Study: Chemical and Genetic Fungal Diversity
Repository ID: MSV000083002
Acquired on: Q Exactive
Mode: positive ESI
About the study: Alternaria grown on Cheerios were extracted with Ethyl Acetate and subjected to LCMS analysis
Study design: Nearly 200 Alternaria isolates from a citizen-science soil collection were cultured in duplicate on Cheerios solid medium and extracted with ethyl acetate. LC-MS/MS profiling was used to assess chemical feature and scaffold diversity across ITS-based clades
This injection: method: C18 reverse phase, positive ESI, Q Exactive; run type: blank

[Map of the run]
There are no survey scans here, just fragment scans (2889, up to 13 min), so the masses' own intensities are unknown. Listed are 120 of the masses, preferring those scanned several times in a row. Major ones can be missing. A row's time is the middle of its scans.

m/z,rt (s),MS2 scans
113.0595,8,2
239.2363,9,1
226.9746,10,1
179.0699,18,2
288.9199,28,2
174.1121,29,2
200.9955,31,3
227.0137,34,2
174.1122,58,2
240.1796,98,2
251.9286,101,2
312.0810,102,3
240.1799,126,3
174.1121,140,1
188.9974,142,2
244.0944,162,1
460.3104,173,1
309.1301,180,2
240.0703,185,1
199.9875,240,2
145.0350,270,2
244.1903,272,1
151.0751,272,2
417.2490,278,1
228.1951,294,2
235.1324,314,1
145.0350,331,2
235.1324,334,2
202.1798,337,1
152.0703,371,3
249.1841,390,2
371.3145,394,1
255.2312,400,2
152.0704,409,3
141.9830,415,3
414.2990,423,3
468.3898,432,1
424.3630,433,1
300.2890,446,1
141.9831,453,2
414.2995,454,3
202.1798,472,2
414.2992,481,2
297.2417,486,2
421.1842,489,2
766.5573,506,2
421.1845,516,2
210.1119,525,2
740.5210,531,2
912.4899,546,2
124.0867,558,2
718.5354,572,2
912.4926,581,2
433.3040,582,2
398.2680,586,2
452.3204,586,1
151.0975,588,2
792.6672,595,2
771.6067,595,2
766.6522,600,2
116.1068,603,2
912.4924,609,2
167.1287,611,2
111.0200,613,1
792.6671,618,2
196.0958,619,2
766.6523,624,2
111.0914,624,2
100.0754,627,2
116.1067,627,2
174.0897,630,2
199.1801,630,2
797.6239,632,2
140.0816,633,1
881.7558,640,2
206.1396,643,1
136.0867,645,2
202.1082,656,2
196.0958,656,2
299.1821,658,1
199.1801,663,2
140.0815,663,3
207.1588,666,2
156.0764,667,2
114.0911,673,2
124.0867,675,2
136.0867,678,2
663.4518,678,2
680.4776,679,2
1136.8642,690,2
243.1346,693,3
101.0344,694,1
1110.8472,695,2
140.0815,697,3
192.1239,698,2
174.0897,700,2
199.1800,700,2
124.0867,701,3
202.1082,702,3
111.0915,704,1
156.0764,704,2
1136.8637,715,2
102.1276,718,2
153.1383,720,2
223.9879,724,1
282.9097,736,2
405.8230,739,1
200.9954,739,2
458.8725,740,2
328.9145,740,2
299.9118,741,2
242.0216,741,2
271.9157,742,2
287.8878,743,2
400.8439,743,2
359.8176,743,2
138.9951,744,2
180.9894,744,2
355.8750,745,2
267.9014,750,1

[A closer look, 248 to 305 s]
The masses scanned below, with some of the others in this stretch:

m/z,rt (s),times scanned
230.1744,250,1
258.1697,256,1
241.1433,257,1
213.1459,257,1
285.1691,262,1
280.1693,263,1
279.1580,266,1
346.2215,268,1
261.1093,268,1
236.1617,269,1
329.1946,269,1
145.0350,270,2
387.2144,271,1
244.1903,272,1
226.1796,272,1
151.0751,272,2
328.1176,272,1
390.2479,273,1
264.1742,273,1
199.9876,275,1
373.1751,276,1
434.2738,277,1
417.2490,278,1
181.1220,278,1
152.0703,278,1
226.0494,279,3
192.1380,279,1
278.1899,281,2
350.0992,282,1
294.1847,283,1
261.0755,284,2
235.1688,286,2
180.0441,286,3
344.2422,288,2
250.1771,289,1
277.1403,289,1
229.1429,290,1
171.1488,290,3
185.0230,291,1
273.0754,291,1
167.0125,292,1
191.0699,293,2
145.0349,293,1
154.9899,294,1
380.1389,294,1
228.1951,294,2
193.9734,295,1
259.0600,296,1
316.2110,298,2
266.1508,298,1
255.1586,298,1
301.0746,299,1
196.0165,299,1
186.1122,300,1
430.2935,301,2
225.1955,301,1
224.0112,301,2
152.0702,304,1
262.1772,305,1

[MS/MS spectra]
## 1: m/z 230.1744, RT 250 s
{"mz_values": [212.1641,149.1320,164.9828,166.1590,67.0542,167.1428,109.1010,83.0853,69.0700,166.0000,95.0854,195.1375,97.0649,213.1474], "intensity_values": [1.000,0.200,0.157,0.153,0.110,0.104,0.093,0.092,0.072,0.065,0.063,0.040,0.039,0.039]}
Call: C12H24NO3+; most likely C12H23NO3 as [M+H]+. No structure assigned. (p = 0.93). Likely class: Fatty Acyls.
Possible structures for C12H23NO3 [M+H]+ (probability): 12-amino-12-oxododecanoic acid, NC(=O)CCCCCCCCCCC(=O)O (in silico) (0.21); other (0.79)
Peak assignments: m/z 212.1641 C12H22NO2+ (H2O lost); m/z 195.1375 C12H19O2+ (H2O + NH3 lost); m/z 167.1428 C11H19O+ (CH5NO2 lost); m/z 166.1590 C11H20N+ (CH2O2 + H2O lost); m/z 149.1320 C11H17+; m/z 109.1010 C8H13+; m/z 95.0854 C7H11+; m/z 83.0853 C6H11+; m/z 69.0700 C5H9+; m/z 67.0542 C5H7+

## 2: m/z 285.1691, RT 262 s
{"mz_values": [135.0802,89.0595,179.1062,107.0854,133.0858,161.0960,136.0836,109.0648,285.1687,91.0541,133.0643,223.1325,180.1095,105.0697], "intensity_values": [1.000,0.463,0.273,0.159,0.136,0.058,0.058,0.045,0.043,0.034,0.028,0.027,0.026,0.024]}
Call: C15H25O5+; most likely C15H24O5 as [M+H]+. No structure assigned. (p = 1.00). Likely class: Phenol ethers.
Possible structures for C15H24O5 [M+H]+ (probability): CC1=CC2OCCOCCOCCOCCOC2C=C1 (0.14); 2-[2-[2-[2-(3-methylphenoxy)ethoxy]ethoxy]ethoxy]ethanol, Cc1cccc(OCCOCCOCCOCCO)c1 (0.11); 2-[2-[2-[2-(4-methylphenoxy)ethoxy]ethoxy]ethoxy]ethanol, Cc1ccc(OCCOCCOCCOCCO)cc1 (0.11); other (0.64)
Peak assignments: m/z 285.1687 C15H25O5+ precursor; m/z 179.1062 C11H15O2+; m/z 135.0802 C9H11O+; m/z 133.0858 C6H13O3+; m/z 109.0648 C7H9O+; m/z 107.0854 C8H11+; m/z 89.0595 C4H9O2+

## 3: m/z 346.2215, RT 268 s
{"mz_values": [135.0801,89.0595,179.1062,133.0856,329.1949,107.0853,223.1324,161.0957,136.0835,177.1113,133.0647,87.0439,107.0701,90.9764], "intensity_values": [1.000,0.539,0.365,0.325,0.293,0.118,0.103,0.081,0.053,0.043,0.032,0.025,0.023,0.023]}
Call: Tentatively Cc1ccc(OCCOCCOCCOCCOCCO)cc1 or a related isomer (C17H28O6, [M+NH4]+). (p = 0.51).
Possible structures for C17H28O6 [M+NH4]+ (probability): Cc1ccc(OCCOCCOCCOCCOCCO)cc1 (0.33); Cc1cccc(OCCOCCOCCOCCOCCO)c1 (in silico) (0.04); Cc1ccccc1OCCOCCOCCOCCOCCO (in silico) (0.03); other (0.60)
Peak assignments: m/z 329.1949 C17H29O6+ (NH3 lost); m/z 179.1062 C11H15O2+; m/z 177.1113 C8H17O4+; m/z 161.0957 C11H13O+; m/z 135.0801 C9H11O+; m/z 133.0856 C6H13O3+; m/z 107.0853 C8H11+; m/z 89.0595 C4H9O2+

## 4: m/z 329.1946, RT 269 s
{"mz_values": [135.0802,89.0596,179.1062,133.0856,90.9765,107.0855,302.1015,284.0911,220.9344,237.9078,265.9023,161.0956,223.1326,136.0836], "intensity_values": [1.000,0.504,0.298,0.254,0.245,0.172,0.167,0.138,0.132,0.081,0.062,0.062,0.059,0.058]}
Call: Elutes with scan 3, and the two masses fit one molecule, C17H28O6, as [M+NH4]+ there and [M+H]+ here. So this ion is probably C17H29O6+.
Possible structures for C17H28O6 [M+H]+ (probability): Cc1ccc(OCCOCCOCCOCCOCCO)cc1 (0.49); other (0.51)
Peak assignments: m/z 223.1326 C13H19O3+; m/z 179.1062 C11H15O2+; m/z 161.0956 C11H13O+; m/z 135.0802 C9H11O+; m/z 133.0856 C6H13O3+; m/z 107.0855 C8H11+; m/z 89.0596 C4H9O2+

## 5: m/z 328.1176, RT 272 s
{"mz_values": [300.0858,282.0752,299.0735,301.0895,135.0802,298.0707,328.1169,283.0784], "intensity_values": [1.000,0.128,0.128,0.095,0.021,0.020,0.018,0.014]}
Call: C18H18NO5+; most likely C18H17NO5 as [M+H]+. No structure assigned. (p = 0.93).
Peak assignments: m/z 328.1169 C18H18NO5+ precursor; m/z 300.0858 C16H14NO5+ (C2H4 lost); m/z 282.0752 C16H12NO4+ (C2H6O lost)

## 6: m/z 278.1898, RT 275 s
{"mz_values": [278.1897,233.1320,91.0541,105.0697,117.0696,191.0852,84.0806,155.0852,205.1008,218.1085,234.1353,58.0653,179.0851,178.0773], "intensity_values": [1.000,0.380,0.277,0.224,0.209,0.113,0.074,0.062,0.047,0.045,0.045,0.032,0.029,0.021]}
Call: Amitriptyline, C20H23N, [M+H]+, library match (level 2). SMILES c12ccccc1C(=CCCN(C)C)c1ccccc1CC2. Compound class: Dibenzocycloheptenes.
Peak assignments: m/z 278.1897 C20H24N+ precursor; m/z 233.1320 C18H17+ (C2H7N lost); m/z 218.1085 C17H14+•; m/z 205.1008 C16H13+ (C4H11N lost); m/z 191.0852 C15H11+ (C5H13N lost); m/z 179.0851 C14H11+ (C6H13N lost); m/z 155.0852 C12H11+; m/z 117.0696 C9H9+; m/z 105.0697 C8H9+; m/z 91.0541 C7H7+ benzyl/tropylium; m/z 84.0806 C5H10N+; m/z 58.0653 C3H8N+ dimethyliminium

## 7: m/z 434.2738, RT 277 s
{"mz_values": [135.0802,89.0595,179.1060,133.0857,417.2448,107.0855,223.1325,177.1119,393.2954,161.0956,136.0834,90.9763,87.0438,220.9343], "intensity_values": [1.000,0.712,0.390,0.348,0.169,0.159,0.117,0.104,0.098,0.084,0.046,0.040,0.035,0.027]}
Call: C21H40NO8+; most likely C21H36O8 as [M+NH4]+. No structure assigned. (p = 0.93).
Peak assignments: m/z 223.1325 C13H19O3+; m/z 179.1060 C11H15O2+; m/z 177.1119 C8H17O4+; m/z 161.0956 C11H13O+; m/z 135.0802 C9H11O+; m/z 133.0857 C6H13O3+; m/z 107.0855 C8H11+; m/z 89.0595 C4H9O2+

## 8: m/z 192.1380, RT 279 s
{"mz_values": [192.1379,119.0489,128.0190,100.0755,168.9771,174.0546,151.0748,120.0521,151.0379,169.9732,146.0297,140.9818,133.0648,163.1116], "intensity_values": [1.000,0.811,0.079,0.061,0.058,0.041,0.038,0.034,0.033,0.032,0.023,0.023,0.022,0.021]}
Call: Ion formula C12H18NO+; adduct and structure open. (p = 1.00). Likely class: Benzene and substituted derivatives.
Peak assignments: m/z 192.1379 C12H18NO+ precursor; m/z 119.0489 C8H7O+ (C4H11N lost); m/z 100.0755 C5H10NO+ (C7H8 lost)

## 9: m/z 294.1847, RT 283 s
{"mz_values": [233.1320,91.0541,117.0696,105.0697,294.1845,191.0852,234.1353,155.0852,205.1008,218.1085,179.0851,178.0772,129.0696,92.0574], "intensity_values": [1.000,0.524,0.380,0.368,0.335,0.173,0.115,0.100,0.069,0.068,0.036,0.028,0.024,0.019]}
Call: Ion formula C20H24NO+; adduct and structure open. (p = 1.00).
Peak assignments: m/z 294.1845 C20H24NO+ precursor; m/z 233.1320 C18H17+ (C2H7NO lost); m/z 205.1008 C16H13+ (C4H11NO lost); m/z 191.0852 C15H11+; m/z 155.0852 C12H11+; m/z 117.0696 C9H9+; m/z 105.0697 C8H9+; m/z 91.0541 C7H7+

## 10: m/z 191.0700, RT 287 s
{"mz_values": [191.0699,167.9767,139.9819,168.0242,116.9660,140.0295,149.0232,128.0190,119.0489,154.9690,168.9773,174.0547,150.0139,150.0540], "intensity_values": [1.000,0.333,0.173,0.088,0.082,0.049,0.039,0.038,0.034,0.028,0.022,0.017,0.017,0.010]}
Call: Ion formula C11H11O3+; adduct and structure open. This scan alone may not settle the call.

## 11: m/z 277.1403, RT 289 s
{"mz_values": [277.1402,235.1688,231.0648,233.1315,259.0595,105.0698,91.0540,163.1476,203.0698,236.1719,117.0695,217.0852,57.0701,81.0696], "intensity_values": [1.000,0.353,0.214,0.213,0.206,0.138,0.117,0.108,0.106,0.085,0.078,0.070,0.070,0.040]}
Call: Ion formula probably C14H22NaO4+. This ion alone may not settle the call.

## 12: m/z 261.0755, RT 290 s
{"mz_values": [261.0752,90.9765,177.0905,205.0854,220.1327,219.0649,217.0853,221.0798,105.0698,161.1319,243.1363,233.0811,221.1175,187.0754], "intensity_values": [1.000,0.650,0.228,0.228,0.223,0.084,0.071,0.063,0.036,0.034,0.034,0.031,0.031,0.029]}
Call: Ion formula probably C14H13O5+. This scan alone may not settle the call.

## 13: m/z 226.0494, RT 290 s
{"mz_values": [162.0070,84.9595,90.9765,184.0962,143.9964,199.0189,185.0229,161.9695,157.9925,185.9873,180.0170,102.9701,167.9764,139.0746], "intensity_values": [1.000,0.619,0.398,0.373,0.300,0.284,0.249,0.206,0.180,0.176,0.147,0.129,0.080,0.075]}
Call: No confident match or formula.

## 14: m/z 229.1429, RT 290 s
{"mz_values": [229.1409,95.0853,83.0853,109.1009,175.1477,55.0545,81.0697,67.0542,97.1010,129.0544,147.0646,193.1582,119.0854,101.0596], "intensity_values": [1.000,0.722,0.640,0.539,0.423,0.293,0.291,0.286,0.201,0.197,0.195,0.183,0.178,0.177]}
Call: Neutral losses: C5H8O4 to 97.1010, C6H10O4 to 83.0853. Small ions: 129.0544 C6H9O3+, 109.1009 C8H13+, 101.0596 C5H9O2+, 97.1010 C7H13+, 95.0853 C7H11+, 83.0853 C6H11+, 81.0697 C6H9+, 67.0542 C5H7+, 55.0545 C4H7+.

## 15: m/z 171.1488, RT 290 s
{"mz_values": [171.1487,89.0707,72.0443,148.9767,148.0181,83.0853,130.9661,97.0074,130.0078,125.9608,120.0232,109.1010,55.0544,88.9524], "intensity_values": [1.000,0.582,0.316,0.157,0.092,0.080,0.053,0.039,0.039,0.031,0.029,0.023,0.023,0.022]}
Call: C9H19N2O+; most likely C9H18N2O as [M+H]+. No structure assigned. (p = 0.87).
Possible structures for C9H18N2O [M+H]+ (probability): 3-Cyclohexyl-1,1-dimethylurea, CN(C)C(=O)NC1CCCCC1 (0.49); other (0.51)
Peak assignments: m/z 171.1487 C9H19N2O+ precursor; m/z 109.1010 C8H13+ (CH6N2O lost); m/z 89.0707 C3H9N2O+ (C6H10 lost); m/z 83.0853 C6H11+ (C3H8N2O lost); m/z 72.0443 C3H6NO+ (C6H13N lost)

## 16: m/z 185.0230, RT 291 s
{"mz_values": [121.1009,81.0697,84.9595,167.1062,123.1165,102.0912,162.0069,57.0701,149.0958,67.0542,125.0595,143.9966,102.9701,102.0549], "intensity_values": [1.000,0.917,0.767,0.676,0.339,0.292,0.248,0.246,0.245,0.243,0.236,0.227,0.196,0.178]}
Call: Likely calcium adduct ion: CaC5H9N2O3+. This scan alone may not settle the call. (p = 0.91)

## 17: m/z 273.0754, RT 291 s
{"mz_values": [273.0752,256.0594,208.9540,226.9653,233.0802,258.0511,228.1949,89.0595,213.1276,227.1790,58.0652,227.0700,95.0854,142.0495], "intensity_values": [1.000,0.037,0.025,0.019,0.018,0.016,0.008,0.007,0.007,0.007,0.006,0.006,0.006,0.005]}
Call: Ion formula C15H13O5+; adduct and structure open. This scan alone may not settle the call.

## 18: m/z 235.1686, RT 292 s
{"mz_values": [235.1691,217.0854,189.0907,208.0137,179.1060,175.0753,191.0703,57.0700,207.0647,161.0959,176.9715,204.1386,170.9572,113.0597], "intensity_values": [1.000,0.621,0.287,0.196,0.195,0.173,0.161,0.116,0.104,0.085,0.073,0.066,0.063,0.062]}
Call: Ion formula C15H23O2+; adduct and structure open. This scan alone may not settle the call.

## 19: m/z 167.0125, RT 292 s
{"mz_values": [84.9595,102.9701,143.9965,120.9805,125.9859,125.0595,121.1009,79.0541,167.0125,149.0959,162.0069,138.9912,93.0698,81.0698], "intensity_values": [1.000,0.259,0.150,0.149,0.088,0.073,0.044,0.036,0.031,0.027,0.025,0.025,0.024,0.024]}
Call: Reads as inorganic or metal-containing ion. (p = 0.80)

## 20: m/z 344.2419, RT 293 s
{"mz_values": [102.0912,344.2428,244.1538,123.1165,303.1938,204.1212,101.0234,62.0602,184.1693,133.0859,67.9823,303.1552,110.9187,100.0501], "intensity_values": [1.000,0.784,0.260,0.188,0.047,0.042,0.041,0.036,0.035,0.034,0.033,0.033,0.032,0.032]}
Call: C18H34NO5+; most likely C18H33NO5 as [M+H]+. No structure assigned. (p = 0.91). Likely class: Fatty Acyls. This scan alone may not settle the call.
Possible structures for C18H33NO5 [M+H]+ (probability): CCCOC(=O)CCC(=O)OC1CC(C)(C)N(CCO)C(C)(C)C1 (in silico) (0.06); CC(C)OC(=O)CCC(=O)OC1CC(C)(C)N(CCO)C(C)(C)C1 (in silico) (0.04); other (0.90)
Peak assignments: m/z 344.2428 C18H34NO5+ precursor; m/z 244.1538 C12H22NO4+; m/z 123.1165 C9H15+; m/z 102.0912 C5H12NO+; m/z 101.0234 C4H5O3+

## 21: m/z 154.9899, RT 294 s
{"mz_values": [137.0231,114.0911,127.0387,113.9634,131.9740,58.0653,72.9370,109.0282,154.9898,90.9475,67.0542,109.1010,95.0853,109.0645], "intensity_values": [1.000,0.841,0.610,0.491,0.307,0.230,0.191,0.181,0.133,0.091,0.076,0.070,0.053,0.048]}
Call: Likely iron adduct ion: FeC4H7N2O+. This scan alone may not settle the call. (p = 0.91)

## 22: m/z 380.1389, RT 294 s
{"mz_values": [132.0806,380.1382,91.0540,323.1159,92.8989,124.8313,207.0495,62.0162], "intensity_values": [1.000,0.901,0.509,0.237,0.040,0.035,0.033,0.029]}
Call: [M+H]+ of C24H17N3O2, probably Benzomalvin B, CN1C(=O)c2ccccc2-n2c(nc3ccccc3c2=O)C1=Cc1ccccc1. (p = 0.72). Likely class: Pyrimidodiazepines.
Possible structures for C24H17N3O2 [M+H]+ (probability): Benzomalvin B, CN1C(=O)c2ccccc2-n2c(nc3ccccc3c2=O)C1=Cc1ccccc1 (0.72); other (0.28)
Peak assignments: m/z 380.1382 C24H18N3O2+ precursor; m/z 132.0806 C9H10N+; m/z 91.0540 C7H7+ benzyl/tropylium

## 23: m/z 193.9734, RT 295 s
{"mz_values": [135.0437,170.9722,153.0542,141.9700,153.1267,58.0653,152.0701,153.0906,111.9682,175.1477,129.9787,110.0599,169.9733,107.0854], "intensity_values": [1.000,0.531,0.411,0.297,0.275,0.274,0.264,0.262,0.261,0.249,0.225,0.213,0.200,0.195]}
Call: No confident match or formula.

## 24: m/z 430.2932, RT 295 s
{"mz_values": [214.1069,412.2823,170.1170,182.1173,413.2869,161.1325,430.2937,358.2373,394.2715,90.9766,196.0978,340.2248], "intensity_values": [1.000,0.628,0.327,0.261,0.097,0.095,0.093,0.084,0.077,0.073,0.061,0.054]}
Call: [M+H]+ of C26H39NO4, probably CCC(C)c1c(O)c(C(=O)C2C3C(C)CC(C)CC3C=CC2C2(C)OC2C)c(O)n1C. (p = 0.72).
Possible structures for C26H39NO4 [M+H]+ (probability): CCC(C)c1c(O)c(C(=O)C2C3C(C)CC(C)CC3C=CC2C2(C)OC2C)c(O)n1C (0.72); C=C(C(C)O)C1C=CC2CC(C)CC(C)C2C1C(O)=C1C(=O)C(C(C)CC)N(C)C1=O (0.08); CC1=CC2CC(C)CC(C)C2C(C(=O)C2=C(O)C(C(C)C)N(C)C2=O)C1C1(C)OC1C (0.03); other (0.17)
Peak assignments: m/z 430.2937 C26H40NO4+ precursor; m/z 358.2373 C22H32NO3+ (C4H8O lost); m/z 214.1069 C10H16NO4+; m/z 182.1173 C10H16NO2+; m/z 170.1170 C9H16NO2+; m/z 161.1325 C12H17+

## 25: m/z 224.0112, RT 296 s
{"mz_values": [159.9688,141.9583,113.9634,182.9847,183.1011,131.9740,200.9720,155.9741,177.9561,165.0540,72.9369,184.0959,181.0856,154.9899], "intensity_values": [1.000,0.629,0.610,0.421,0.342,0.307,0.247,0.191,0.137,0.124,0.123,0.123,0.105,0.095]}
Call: Likely iron adduct ion: FeC7H10N3O2+. (p = 0.90)

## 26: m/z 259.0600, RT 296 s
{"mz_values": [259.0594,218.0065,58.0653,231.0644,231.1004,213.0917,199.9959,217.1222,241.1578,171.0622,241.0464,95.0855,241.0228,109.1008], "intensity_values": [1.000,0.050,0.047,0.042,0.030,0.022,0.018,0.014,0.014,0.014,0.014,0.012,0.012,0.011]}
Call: Ion formula probably C14H11O5+. This scan alone may not settle the call.

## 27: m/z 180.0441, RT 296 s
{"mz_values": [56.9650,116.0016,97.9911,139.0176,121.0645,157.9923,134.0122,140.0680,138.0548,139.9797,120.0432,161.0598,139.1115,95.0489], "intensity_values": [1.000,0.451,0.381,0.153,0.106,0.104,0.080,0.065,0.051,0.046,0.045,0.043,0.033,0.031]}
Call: Likely calcium adduct ion: CaC6H10N3O+. (p = 0.90)

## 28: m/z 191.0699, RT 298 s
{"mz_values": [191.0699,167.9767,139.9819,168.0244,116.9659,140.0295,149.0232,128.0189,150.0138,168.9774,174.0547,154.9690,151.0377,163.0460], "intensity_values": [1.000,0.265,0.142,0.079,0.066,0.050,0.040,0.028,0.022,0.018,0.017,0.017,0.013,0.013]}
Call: Ion formula C11H11O3+; adduct and structure open. This scan alone may not settle the call.

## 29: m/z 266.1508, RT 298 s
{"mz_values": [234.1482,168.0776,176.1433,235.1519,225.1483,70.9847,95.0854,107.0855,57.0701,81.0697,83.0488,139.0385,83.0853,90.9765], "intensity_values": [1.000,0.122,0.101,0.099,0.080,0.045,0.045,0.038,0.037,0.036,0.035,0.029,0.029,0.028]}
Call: Ion formula C13H25KNO2+; adduct and structure open. This ion alone may not settle the call. Much of the strong signal is not assigned to this ion.

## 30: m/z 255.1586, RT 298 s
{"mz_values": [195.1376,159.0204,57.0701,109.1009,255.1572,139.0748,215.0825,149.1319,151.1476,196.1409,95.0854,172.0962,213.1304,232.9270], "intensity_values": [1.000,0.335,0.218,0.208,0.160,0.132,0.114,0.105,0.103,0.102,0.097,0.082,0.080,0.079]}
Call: C14H23O4+; most likely C14H22O4 as [M+H]+. No structure assigned. (p = 0.78).
Peak assignments: m/z 255.1572 C14H23O4+ precursor; m/z 195.1376 C12H19O2+ (C2H4O2 lost); m/z 151.1476 C11H19+; m/z 149.1319 C11H17+; m/z 139.0748 C8H11O2+; m/z 109.1009 C8H13+; m/z 95.0854 C7H11+; m/z 57.0701 C4H9+

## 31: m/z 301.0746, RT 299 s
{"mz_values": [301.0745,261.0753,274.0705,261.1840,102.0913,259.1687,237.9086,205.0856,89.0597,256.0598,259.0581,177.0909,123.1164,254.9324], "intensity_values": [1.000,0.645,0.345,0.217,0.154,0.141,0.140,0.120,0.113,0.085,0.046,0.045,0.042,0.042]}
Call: Ion formula C18H15NaOP+; adduct and structure open. This ion alone may not settle the call. Much of the strong signal is not assigned to this ion.

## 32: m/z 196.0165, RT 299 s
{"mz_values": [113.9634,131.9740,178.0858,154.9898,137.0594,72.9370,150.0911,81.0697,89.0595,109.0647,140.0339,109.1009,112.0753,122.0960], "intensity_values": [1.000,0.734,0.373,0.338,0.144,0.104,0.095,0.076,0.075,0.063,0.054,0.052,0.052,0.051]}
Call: No annotation.

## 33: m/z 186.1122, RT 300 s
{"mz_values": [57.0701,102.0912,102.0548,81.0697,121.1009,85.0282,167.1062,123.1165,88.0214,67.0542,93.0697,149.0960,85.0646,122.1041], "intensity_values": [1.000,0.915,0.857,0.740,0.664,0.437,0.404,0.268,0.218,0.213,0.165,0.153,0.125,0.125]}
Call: C9H16NO3+; most likely C9H15NO3 as [M+H]+. No structure assigned. (p = 0.82).
Possible structures for C9H15NO3 [M+H]+ (probability): CC(=O)CC(=O)NC(=O)CC(C)C (in silico) (0.07); 2-methyl-N-(3-oxobutanoyl)butanamide, CCC(C)C(=O)NC(=O)CC(C)=O (0.06); N-(3-oxobutanoyl)pentanamide, CCCCC(=O)NC(=O)CC(C)=O (0.04); other (0.83)
Peak assignments: m/z 102.0912 C5H12NO+ (C4H4O2 lost); m/z 102.0548 C4H8NO2+ (C5H8O lost); m/z 93.0697 C7H9+ (C2H7NO3 lost); m/z 85.0646 C5H9O+; m/z 85.0282 C4H5O2+; m/z 81.0697 C6H9+; m/z 67.0542 C5H7+; m/z 57.0701 C4H9+

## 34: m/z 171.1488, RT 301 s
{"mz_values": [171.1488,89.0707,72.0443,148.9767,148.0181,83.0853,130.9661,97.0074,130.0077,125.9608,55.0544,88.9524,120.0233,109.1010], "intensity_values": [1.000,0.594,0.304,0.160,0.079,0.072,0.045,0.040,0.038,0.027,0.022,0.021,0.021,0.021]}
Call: C9H19N2O+; most likely C9H18N2O as [M+H]+. No structure assigned. (p = 0.87).
Possible structures for C9H18N2O [M+H]+ (probability): 3-Cyclohexyl-1,1-dimethylurea, CN(C)C(=O)NC1CCCCC1 (0.49); other (0.51)
Peak assignments: m/z 171.1488 C9H19N2O+ precursor; m/z 89.0707 C3H9N2O+ (C6H10 lost); m/z 83.0853 C6H11+ (C3H8N2O lost); m/z 72.0443 C3H6NO+ (C6H13N lost)

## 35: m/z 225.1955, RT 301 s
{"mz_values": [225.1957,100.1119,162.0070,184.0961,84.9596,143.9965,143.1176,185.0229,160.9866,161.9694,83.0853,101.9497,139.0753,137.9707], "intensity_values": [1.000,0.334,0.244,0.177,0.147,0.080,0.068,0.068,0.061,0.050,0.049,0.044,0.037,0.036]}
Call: [M+H]+ of C13H24N2O: Dicyclohexylurea, O=C(NC1CCCCC1)NC1CCCCC1.

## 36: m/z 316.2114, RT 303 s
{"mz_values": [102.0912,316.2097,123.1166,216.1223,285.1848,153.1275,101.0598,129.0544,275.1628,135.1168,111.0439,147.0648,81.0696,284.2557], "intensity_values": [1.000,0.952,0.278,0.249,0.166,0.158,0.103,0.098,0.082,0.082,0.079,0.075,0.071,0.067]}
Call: Ion formula C16H30NO5+; adduct and structure open. This scan alone may not settle the call. (p = 0.96).
Peak assignments: m/z 316.2097 C16H30NO5+ precursor; m/z 216.1223 C10H18NO4+; m/z 153.1275 C10H17O+; m/z 147.0648 C6H11O4+; m/z 135.1168 C10H15+; m/z 129.0544 C6H9O3+; m/z 123.1166 C9H15+; m/z 111.0439 C6H7O2+; m/z 101.0598 C5H9O2+; m/z 81.0696 C6H9+

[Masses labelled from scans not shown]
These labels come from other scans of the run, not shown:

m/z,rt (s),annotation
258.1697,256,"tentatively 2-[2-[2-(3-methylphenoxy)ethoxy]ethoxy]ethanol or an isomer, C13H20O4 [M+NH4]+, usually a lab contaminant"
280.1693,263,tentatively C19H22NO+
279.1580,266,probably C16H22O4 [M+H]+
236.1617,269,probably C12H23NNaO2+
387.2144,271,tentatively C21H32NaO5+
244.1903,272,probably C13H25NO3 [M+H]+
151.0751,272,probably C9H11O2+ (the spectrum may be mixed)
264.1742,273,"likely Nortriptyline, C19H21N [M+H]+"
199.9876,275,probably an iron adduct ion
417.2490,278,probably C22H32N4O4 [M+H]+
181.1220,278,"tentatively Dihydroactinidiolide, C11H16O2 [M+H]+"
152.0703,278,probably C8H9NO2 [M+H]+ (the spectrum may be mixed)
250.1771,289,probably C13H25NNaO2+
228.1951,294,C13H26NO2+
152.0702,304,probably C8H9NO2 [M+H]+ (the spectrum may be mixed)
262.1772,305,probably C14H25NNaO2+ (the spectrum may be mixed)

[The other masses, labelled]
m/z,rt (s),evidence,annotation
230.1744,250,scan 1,probably C12H23NO3 [M+H]+
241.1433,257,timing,"probably [M+H]+ of the molecule that gives 258.1697 (C13H20O4), usually a lab contaminant"
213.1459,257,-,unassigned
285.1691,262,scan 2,probably C15H24O5 [M+H]+
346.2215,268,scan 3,"tentatively Cc1ccc(OCCOCCOCCOCCOCCO)cc1 or an isomer, C17H28O6 [M+NH4]+, usually a lab contaminant"
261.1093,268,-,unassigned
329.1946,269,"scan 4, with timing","probably [M+H]+ of the molecule that gives 346.2215 (tentatively Cc1ccc(OCCOCCOCCOCCOCCO)cc1 or an isomer), usually a lab contaminant"
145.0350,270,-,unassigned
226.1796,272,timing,probably [M+H-H2O]+ of the molecule that gives 244.1903 (C13H25NO3)
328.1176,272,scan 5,probably C18H17NO5 [M+H]+
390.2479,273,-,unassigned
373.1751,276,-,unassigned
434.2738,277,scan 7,probably C21H36O8 [M+NH4]+
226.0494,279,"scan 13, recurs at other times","unassigned (perhaps background, or a peak's tail)"
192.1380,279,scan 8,C12H18NO+
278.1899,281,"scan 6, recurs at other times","putatively Amitriptyline, C20H23N [M+H]+ (perhaps background, or a peak's tail)"
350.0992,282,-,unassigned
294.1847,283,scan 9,C20H24NO+
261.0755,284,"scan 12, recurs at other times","tentatively C14H13O5+ (perhaps background, or a peak's tail)"
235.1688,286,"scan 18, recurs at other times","probably C15H23O2+ (perhaps background, or a peak's tail)"
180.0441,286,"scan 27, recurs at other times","probably a calcium adduct ion (perhaps background, or a peak's tail)"
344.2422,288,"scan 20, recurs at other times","probably C18H33NO5 [M+H]+ (perhaps background, or a peak's tail)"
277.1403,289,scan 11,tentatively C14H22NaO4+
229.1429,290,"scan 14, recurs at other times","unassigned (perhaps background, or a peak's tail)"
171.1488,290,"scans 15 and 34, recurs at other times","probably C9H18N2O [M+H]+ (perhaps background, or a peak's tail)"
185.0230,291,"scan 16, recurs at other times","probably a calcium adduct ion (perhaps background, or a peak's tail)"
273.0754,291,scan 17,probably C15H13O5+
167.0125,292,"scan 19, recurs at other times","probably an inorganic or metal-containing ion (perhaps background, or a peak's tail)"
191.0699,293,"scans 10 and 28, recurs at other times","probably C11H11O3+ (perhaps background, or a peak's tail)"
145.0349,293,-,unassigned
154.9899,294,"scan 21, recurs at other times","probably an iron adduct ion (perhaps background, or a peak's tail)"
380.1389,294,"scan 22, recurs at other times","likely Benzomalvin B, C24H17N3O2 [M+H]+ (perhaps background, or a peak's tail)"
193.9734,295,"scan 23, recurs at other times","unassigned (perhaps background, or a peak's tail)"
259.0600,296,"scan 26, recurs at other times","tentatively C14H11O5+ (perhaps background, or a peak's tail)"
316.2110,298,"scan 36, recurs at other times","probably C16H30NO5+ (perhaps background, or a peak's tail)"
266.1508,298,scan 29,probably C13H25KNO2+ (the spectrum may be mixed)
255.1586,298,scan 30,probably C14H22O4 [M+H]+
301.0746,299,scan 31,probably C18H15NaOP+ (the spectrum may be mixed)
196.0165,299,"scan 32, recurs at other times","unassigned (perhaps background, or a peak's tail)"
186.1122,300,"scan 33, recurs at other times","probably C9H15NO3 [M+H]+ (perhaps background, or a peak's tail)"
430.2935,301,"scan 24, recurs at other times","likely CCC(C)c1c(O)c(C(=O)C2C3C(C)CC(C)CC3C=CC2C2(C)OC2C)c(O)n1C, C26H39NO4 [M+H]+ (perhaps background, or a peak's tail)"
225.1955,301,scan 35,"likely Dicyclohexylurea, C13H24N2O [M+H]+, usually a lab contaminant"
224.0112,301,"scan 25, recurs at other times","probably an iron adduct ion (perhaps background, or a peak's tail)"

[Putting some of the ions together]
- At 256 s, 2 masses probably come from one molecule, tentatively 2-[2-[2-(3-methylphenoxy)ethoxy]ethoxy]ethanol or an isomer (C13H20O4), usually a lab contaminant: 258.1697 [M+NH4]+ and 241.1433 [M+H]+.
- At 268 s, 2 masses probably come from one molecule, tentatively Cc1ccc(OCCOCCOCCOCCOCCO)cc1 or an isomer (C17H28O6), usually a lab contaminant: 346.2215 [M+NH4]+ and 329.1946 [M+H]+.
- At 272 s, 2 masses probably come from one molecule, C13H25NO3: 244.1903 [M+H]+ and 226.1796 [M+H-H2O]+.